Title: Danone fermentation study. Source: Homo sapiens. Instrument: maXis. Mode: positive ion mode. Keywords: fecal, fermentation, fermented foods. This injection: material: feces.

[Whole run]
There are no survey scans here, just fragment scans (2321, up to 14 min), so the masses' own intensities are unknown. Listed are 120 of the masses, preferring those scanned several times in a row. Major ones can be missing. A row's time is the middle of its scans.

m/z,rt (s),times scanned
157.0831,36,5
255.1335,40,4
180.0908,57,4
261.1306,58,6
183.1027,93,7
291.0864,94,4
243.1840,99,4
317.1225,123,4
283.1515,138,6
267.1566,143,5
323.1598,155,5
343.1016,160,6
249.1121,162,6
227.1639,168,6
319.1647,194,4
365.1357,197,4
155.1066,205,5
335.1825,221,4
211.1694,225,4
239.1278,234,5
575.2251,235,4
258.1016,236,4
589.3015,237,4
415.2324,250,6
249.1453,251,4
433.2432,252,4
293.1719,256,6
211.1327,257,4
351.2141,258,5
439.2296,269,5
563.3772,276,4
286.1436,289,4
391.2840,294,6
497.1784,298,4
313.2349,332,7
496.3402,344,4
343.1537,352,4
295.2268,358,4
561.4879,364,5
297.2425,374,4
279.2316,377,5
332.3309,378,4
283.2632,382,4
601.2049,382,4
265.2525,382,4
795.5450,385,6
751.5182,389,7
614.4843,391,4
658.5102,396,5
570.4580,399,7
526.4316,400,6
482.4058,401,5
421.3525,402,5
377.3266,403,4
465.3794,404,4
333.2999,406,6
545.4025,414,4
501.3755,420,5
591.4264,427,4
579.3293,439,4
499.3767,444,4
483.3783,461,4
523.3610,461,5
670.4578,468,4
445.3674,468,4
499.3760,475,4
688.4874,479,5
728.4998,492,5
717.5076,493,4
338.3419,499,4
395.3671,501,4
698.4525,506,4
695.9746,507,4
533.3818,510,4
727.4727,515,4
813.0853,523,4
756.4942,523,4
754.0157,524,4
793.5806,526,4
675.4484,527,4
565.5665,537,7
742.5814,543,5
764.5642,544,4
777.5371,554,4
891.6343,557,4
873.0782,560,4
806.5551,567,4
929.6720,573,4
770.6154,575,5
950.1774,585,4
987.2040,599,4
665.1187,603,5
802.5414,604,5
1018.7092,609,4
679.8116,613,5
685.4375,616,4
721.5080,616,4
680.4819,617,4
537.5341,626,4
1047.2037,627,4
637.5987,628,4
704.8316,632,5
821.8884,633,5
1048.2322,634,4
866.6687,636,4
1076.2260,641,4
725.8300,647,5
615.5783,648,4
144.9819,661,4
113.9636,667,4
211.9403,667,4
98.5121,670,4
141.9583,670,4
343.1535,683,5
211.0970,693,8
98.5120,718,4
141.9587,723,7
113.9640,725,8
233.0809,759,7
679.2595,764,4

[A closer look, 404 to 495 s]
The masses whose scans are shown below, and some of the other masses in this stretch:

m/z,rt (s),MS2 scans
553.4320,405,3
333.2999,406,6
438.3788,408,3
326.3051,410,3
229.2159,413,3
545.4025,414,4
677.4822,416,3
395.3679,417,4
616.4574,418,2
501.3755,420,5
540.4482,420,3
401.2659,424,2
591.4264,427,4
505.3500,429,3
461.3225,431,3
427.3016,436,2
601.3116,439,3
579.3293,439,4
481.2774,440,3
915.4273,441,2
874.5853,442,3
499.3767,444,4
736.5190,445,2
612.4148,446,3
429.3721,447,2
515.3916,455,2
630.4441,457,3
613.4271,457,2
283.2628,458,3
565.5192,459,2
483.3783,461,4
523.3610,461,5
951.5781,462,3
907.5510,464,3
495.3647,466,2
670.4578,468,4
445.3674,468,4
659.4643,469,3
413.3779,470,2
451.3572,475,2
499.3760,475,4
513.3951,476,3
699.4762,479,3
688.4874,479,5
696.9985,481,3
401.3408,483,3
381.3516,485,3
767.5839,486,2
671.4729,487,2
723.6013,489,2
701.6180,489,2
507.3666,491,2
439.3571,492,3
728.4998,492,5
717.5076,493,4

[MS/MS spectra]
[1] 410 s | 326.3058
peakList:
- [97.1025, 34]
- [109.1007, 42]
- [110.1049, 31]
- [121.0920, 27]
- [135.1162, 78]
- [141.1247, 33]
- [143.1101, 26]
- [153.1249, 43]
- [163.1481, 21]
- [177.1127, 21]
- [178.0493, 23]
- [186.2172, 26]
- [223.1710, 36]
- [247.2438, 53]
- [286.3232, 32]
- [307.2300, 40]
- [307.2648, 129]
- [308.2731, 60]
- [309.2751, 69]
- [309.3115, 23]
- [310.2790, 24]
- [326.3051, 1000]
Ion formula probably C20H40NO2+.

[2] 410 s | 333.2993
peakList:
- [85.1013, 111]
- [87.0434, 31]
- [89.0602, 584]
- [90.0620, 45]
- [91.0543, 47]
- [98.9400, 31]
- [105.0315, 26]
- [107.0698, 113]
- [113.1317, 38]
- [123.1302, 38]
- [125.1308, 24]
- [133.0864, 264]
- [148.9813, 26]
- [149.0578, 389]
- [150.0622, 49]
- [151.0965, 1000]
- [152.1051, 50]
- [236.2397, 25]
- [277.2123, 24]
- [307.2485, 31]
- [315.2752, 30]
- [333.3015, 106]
Tentatively 2-[2-(2-tridecoxyethoxy)ethoxy]ethanol, CCCCCCCCCCCCCOCCOCCOCCO or a related isomer (C19H40O4, [M+H]+). Class: Organooxygen compounds.
Possible structures for C19H40O4 [M+H]+ (probability):
- 2-[2-(2-tridecoxyethoxy)ethoxy]ethanol, CCCCCCCCCCCCCOCCOCCOCCO: 0.41
- something else: 0.59
Assigned peaks:
- m/z 85.1013 C6H13+
- m/z 91.0543 C7H7+
- m/z 107.0698 C4H11O3+
- m/z 151.0965 C6H15O4+
- m/z 333.3015 C19H41O4+ precursor

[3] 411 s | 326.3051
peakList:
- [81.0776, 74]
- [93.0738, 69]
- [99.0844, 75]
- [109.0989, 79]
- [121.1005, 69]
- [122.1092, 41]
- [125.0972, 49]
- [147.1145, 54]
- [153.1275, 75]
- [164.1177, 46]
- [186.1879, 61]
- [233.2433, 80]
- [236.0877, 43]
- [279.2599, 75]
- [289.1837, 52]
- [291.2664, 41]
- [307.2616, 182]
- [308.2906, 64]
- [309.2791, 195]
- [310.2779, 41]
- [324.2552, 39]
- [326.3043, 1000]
The ion is C20H40NO2+.

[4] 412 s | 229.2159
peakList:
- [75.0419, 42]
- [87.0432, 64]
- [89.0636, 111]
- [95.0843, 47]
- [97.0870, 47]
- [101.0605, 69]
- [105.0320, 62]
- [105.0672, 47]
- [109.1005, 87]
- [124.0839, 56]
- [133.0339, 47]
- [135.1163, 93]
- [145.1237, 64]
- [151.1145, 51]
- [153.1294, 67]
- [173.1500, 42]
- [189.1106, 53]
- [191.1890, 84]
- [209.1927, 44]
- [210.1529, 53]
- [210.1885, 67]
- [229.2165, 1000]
Ion formula probably C14H29O2+.

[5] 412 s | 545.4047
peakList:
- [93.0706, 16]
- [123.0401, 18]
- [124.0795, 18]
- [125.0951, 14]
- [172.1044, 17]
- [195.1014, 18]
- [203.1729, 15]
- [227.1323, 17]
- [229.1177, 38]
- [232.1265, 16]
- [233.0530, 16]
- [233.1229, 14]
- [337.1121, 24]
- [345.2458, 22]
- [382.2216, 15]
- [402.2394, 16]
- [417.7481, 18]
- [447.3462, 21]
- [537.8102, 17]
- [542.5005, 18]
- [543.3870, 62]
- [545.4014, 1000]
Low-mass fragments fit 93.0706 C7H9+. No confident formula. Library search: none.

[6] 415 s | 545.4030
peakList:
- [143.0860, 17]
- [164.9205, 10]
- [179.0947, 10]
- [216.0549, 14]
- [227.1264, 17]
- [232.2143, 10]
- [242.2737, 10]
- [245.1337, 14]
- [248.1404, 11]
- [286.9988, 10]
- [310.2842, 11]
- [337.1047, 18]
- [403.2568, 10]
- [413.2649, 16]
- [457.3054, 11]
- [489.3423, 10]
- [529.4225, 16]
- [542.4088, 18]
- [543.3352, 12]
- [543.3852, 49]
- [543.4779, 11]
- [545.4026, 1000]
Losses from the precursor: C4H8 to 489.3423. Low-mass fragments fit 143.0860 C11H11+. No confident formula. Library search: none.

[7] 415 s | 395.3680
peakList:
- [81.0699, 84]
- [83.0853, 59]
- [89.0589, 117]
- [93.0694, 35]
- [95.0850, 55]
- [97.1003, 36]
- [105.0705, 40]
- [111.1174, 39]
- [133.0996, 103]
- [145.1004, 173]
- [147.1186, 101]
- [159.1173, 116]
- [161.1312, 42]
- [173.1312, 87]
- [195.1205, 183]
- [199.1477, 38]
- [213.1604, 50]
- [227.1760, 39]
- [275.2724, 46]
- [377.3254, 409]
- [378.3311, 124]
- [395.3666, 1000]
Ion formula probably C29H47+. A better scan would help confirm this.

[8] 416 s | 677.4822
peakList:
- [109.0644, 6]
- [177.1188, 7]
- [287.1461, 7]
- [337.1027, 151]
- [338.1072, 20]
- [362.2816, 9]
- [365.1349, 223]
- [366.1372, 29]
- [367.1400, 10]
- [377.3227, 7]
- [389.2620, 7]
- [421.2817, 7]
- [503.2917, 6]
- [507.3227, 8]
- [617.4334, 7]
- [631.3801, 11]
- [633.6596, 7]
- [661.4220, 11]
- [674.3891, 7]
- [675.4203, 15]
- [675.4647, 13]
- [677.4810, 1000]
Ion formula probably C34H70NaO11+. This ion alone may not settle the call.

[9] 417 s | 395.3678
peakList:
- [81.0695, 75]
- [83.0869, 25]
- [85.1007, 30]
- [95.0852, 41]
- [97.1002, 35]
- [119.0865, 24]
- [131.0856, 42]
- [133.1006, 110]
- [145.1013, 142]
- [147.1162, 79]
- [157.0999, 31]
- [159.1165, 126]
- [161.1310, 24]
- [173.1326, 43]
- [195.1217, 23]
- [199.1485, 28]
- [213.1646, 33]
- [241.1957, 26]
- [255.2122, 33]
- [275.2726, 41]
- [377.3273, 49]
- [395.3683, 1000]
Ion formula probably C29H47+. Class: Steroids and steroid derivatives.
Possible structures (probability):
- Ikshusterol, CCC(CCC(C)C1CCC2C3C(O)C=C4CC(O)CCC4(C)C3CCC12C)C(C)C as [M+H-2H2O]+: 0.19
- Stigmast-4-ene-3,6-diol, CCC(CCC(C)C1CCC2C3CC(O)C4=CC(O)CCC4(C)C3CCC12C)C(C)C as [M+H-2H2O]+: 0.04
- CCC(CCC(C)C1CCC2C3C=CC4=CC=CCC4(C)C3CCC12C)C(C)C as [M+H]+: 0.04
- something else: 0.73
Assigned peaks:
- m/z 81.0695 C6H9+
- m/z 85.1007 C6H13+
- m/z 95.0852 C7H11+
- m/z 119.0865 C9H11+
- m/z 131.0856 C10H11+
- m/z 133.1006 C10H13+
- m/z 145.1013 C11H13+
- m/z 147.1162 C11H15+
- m/z 159.1165 C12H15+
- m/z 173.1326 C13H17+
- m/z 199.1485 C15H19+
- m/z 213.1646 C16H21+
- m/z 241.1957 C18H25+
- m/z 255.2122 C19H27+
- m/z 275.2726 C20H35+
- m/z 395.3683 C29H47+ precursor

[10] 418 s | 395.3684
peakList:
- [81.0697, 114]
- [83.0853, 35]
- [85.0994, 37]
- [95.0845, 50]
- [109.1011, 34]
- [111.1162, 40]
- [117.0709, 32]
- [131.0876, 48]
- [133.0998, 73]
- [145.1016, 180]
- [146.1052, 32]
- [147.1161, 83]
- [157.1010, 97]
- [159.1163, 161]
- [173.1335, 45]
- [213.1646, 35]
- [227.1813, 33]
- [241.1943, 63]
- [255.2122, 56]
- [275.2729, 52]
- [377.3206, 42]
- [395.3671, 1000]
Ion formula probably C29H47+. Class: Steroids and steroid derivatives.
Possible structures (probability):
- Ikshusterol, CCC(CCC(C)C1CCC2C3C(O)C=C4CC(O)CCC4(C)C3CCC12C)C(C)C as [M+H-2H2O]+: 0.19
- Stigmast-4-ene-3,6-diol, CCC(CCC(C)C1CCC2C3CC(O)C4=CC(O)CCC4(C)C3CCC12C)C(C)C as [M+H-2H2O]+: 0.04
- CCC(CCC(C)C1CCC2C3C=CC4=CC=CCC4(C)C3CCC12C)C(C)C as [M+H]+: 0.04
- something else: 0.73
Assigned peaks:
- m/z 81.0697 C6H9+
- m/z 83.0853 C6H11+
- m/z 109.1011 C8H13+
- m/z 111.1162 C8H15+
- m/z 117.0709 C9H9+
- m/z 145.1016 C11H13+
- m/z 147.1161 C11H15+
- m/z 157.1010 C12H13+
- m/z 159.1163 C12H15+
- m/z 173.1335 C13H17+
- m/z 213.1646 C16H21+
- m/z 241.1943 C18H25+
- m/z 255.2122 C19H27+
- m/z 275.2729 C20H35+
- m/z 395.3671 C29H47+ precursor

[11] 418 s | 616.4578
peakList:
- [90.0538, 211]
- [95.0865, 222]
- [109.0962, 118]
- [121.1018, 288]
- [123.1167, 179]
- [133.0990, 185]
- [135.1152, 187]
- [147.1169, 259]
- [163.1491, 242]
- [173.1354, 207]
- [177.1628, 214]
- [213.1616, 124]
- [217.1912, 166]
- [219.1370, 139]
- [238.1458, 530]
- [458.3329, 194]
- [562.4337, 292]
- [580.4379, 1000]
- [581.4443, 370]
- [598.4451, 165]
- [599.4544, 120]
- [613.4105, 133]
Ion formula probably C37H62NO6+.
Assigned peaks:
- m/z 95.0865 C7H11+
- m/z 121.1018 C9H13+
- m/z 123.1167 C9H15+
- m/z 147.1169 C11H15+
- m/z 163.1491 C12H19+
- m/z 219.1370 C14H19O2+
- m/z 580.4379 C37H58NO4+ loss of 2 H2O
- m/z 598.4451 C37H60NO5+ loss of H2O
- m/z 599.4544 C37H61NO5+•

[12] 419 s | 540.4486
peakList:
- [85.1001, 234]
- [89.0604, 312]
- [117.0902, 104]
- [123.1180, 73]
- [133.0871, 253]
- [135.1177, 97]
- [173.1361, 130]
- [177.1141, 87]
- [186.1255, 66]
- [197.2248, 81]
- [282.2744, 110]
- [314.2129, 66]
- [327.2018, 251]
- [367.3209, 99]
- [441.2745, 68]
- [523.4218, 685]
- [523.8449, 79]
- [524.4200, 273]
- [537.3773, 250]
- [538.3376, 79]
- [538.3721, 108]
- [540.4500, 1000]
Ion formula probably C28H62NO8+. A better scan would help confirm this.

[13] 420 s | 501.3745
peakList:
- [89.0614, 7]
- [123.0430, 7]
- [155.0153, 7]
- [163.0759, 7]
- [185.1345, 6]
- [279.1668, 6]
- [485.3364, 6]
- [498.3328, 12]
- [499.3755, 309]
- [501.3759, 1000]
Ion formula probably C26H54NaO7+. This ion alone may not settle the call.

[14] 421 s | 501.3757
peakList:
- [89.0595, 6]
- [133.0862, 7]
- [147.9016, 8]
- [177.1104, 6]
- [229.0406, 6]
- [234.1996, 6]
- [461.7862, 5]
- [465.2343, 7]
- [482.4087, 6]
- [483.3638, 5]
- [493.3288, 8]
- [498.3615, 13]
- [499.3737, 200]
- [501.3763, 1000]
Ion formula probably C26H54NaO7+. This ion alone may not settle the call.

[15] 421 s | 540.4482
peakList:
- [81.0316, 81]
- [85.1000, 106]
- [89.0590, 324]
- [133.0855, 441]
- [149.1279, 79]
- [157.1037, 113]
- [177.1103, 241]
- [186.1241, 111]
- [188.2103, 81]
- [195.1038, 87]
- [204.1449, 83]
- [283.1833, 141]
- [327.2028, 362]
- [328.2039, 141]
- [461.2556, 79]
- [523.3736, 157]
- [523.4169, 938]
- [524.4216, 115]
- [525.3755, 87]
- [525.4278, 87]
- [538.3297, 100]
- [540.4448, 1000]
Ion formula probably C28H62NO8+. A better scan would help confirm this.

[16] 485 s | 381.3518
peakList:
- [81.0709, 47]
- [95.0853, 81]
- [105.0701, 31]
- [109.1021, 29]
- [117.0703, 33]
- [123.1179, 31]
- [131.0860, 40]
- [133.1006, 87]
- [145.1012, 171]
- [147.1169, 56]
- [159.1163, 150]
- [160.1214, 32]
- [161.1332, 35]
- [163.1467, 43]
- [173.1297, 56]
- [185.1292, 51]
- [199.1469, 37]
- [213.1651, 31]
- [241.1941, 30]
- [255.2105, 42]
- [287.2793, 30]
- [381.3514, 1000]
Ion C28H45+, likely [M+H-2H2O]+ of C28H48O2; structure open. Class: Steroids and steroid derivatives.
Possible structures for C28H48O2 [M+H-2H2O]+ (probability):
- CC(C)C(C)CCC(C)C1CCC2C3C(O)C=C4CC(O)CCC4(C)C3CCC12C: 0.10
- something else: 0.90
Assigned peaks:
- m/z 81.0709 C6H9+
- m/z 95.0853 C7H11+
- m/z 105.0701 C8H9+
- m/z 109.1021 C8H13+
- m/z 117.0703 C9H9+
- m/z 123.1179 C9H15+
- m/z 131.0860 C10H11+
- m/z 133.1006 C10H13+
- m/z 145.1012 C11H13+
- m/z 147.1169 C11H15+
- m/z 159.1163 C12H15+
- m/z 161.1332 C12H17+
- m/z 213.1651 C16H21+
- m/z 241.1941 C18H25+
- m/z 255.2105 C19H27+
- m/z 381.3514 C28H45+ precursor

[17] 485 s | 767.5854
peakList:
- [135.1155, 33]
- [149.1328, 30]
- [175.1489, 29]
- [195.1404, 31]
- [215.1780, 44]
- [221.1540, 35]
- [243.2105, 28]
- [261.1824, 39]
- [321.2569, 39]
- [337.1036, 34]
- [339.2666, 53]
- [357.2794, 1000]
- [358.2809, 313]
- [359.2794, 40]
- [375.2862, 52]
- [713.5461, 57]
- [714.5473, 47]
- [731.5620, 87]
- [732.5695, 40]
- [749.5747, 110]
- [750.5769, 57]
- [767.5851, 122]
Ion C48H79O7+, likely [M+H]+ of C48H78O7; structure open. Class: Steroids and steroid derivatives.
Possible structures for C48H78O7 [M+H]+ (probability):
- CC(CCC(=O)OC1CCC2(C)C(C1)CC(O)C1C2CCC2(C)C(C(C)CCC(=O)O)CCC12)C1CCC2C3C(O)CC4CC(O)CCC4(C)C3CCC12C: 0.12
- CC(CCC(=O)OC1CCC2(C)C(CCC3C2CC(O)C2(C)C(C(C)CCC(=O)O)CCC32)C1)C1CCC2C3CCC4CC(O)CCC4(C)C3CC(O)C12C: 0.08
- CC(CCC(=O)O)C1CCC2C3C(O)CC4CC(OC(=O)CCC(C)C5CCC6C7CCC8CC(O)CCC8(C)C7CC(O)C56C)CCC4(C)C3CCC12C: 0.03
- CC(CCC(=O)OC1CCC2(C)C(C1)CC(O)C1C2CCC2(C)C(C(C)CCC(=O)O)CCC12)C1CCC2C3CC(O)C4CC(O)CCC4(C)C3CCC12C: 0.03
- CC(CCC(=O)OC1CC2CC(O)CCC2(C)C2CCC3(C)C(C(C)CCC(=O)O)CCC3C12)C1CCC2C3C(O)CC4CC(O)CCC4(C)C3CCC12C: 0.03
- something else: 0.71
Assigned peaks:
- m/z 339.2666 C24H35O+
- m/z 357.2794 C24H37O2+
- m/z 359.2794 C20H39O5+
- m/z 731.5620 C48H75O5+ loss of 2 H2O
- m/z 749.5747 C48H77O6+ loss of H2O
- m/z 767.5851 C48H79O7+ precursor

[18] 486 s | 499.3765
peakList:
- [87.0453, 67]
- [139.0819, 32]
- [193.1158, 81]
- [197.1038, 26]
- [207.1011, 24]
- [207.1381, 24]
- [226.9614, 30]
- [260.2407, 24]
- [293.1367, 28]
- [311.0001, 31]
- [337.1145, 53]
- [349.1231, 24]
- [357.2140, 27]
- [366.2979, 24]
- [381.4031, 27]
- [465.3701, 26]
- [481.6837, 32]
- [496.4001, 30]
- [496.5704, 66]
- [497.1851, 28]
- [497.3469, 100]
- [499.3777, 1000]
Ion formula probably C30H52NaO4+. A better scan would help confirm this.

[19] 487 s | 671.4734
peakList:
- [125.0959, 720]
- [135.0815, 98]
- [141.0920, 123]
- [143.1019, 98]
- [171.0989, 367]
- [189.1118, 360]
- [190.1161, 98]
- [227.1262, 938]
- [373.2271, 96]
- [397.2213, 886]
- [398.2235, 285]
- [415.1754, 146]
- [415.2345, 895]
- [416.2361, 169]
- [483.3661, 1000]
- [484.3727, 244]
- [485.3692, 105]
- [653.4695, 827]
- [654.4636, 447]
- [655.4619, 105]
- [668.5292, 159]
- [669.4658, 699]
The ion is C37H67O10+. A better scan would help confirm this.

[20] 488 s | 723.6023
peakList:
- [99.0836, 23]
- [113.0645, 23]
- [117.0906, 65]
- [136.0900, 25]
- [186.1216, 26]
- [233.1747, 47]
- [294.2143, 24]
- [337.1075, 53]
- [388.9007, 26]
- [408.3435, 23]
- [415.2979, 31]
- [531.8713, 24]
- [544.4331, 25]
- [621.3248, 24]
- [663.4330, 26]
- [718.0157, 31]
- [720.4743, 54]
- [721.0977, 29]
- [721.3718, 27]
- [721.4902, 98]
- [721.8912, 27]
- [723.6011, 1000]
Ion formula probably C44H80N2NaO4+. This ion alone may not settle the call.

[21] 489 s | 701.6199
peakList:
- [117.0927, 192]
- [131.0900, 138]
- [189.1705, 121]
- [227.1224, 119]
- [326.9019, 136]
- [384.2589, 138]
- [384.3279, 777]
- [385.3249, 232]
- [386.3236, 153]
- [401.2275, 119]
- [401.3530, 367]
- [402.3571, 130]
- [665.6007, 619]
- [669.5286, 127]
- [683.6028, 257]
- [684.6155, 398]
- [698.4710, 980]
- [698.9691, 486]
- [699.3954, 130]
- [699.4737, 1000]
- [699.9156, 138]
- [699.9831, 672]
The ion is C44H81N2O4+. A better scan would help confirm this.

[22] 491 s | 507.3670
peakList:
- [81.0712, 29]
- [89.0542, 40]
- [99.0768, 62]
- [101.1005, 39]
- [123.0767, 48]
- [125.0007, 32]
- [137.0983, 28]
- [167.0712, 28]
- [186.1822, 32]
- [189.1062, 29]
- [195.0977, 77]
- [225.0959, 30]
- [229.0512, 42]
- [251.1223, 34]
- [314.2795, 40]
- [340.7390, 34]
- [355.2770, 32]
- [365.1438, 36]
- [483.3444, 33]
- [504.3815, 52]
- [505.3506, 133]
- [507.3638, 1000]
Low-mass fragments fit 167.0712 C9H11O3+. No confident formula. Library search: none.

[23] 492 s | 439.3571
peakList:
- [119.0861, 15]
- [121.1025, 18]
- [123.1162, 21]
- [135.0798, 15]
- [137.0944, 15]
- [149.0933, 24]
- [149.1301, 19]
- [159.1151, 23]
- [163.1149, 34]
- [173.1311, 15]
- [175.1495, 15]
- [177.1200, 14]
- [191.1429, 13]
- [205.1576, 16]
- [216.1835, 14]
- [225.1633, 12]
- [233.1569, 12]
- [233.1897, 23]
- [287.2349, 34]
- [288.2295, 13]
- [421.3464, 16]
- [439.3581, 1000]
The ion is C30H47O2+.

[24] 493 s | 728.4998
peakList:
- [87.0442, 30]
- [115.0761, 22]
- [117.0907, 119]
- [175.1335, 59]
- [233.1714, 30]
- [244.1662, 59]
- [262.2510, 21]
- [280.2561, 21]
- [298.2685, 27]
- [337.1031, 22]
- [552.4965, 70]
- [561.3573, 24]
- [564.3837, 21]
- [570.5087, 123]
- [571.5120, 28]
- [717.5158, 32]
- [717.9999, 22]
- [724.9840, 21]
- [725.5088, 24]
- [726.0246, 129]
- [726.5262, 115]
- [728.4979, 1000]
Low-mass fragments fit 115.0761 C6H11O2+, 87.0442 C4H7O2+. No confident formula. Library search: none.

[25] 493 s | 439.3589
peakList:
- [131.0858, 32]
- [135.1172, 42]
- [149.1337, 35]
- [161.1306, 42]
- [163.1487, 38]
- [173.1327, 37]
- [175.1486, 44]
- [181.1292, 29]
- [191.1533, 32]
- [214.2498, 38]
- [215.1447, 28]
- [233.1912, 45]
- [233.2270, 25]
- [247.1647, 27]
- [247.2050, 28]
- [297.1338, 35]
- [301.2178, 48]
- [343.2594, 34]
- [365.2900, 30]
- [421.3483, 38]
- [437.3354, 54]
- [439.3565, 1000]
The ion is C30H47O2+. A better scan would help confirm this.

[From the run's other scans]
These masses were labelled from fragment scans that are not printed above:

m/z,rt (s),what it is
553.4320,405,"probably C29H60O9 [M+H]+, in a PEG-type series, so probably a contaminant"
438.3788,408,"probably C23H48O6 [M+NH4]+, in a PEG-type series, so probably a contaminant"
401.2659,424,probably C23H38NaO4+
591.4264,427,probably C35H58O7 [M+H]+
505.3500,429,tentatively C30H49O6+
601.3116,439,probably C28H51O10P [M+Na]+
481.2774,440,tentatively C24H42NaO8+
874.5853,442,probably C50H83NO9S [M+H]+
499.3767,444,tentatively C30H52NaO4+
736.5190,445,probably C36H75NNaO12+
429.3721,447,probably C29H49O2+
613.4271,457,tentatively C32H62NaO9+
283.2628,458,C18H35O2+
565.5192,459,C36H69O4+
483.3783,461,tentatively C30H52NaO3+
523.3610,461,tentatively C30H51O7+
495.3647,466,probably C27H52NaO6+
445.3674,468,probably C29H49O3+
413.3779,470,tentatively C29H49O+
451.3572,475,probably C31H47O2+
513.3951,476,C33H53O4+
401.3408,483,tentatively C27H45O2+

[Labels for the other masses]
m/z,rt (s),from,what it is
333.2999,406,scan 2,"tentatively 2-[2-(2-tridecoxyethoxy)ethoxy]ethanol or an isomer, C19H40O4 [M+H]+, usually a lab contaminant"
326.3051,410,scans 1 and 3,tentatively C20H40NO2+
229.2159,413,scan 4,tentatively C14H29O2+
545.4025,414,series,"likely a PEG-type polymer or detergent, in a series 44.026 Da apart in neutral mass"
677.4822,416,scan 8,"tentatively C34H70NaO11+, in a PEG-type series, so probably a contaminant"
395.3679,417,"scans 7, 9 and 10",tentatively C29H47+
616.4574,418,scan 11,tentatively C37H62NO6+
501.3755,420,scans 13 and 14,"tentatively C26H54NaO7+, in a PEG-type series, so probably a contaminant"
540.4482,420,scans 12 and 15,tentatively C28H62NO8+
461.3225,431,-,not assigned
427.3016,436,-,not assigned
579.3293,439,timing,probably [M+H]+ of the molecule that gives 601.3116 (C28H51O10P)
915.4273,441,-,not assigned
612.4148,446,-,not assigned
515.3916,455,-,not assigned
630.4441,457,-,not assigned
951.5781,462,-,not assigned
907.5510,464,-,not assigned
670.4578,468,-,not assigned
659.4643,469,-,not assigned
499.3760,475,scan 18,tentatively C30H52NaO4+
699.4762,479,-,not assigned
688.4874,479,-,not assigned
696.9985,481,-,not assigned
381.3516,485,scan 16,probably C28H48O2 [M+H-2H2O]+
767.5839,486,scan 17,probably C48H78O7 [M+H]+
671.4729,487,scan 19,probably C37H67O10+
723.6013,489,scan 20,tentatively C44H80N2NaO4+
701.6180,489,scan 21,probably C44H81N2O4+
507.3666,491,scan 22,not assigned
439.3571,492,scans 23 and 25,probably C30H47O2+
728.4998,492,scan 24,not assigned
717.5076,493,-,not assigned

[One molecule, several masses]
- At 439 s, 2 masses probably come from one molecule, C28H51O10P: 601.3116 [M+Na]+ and 579.3293 [M+H]+.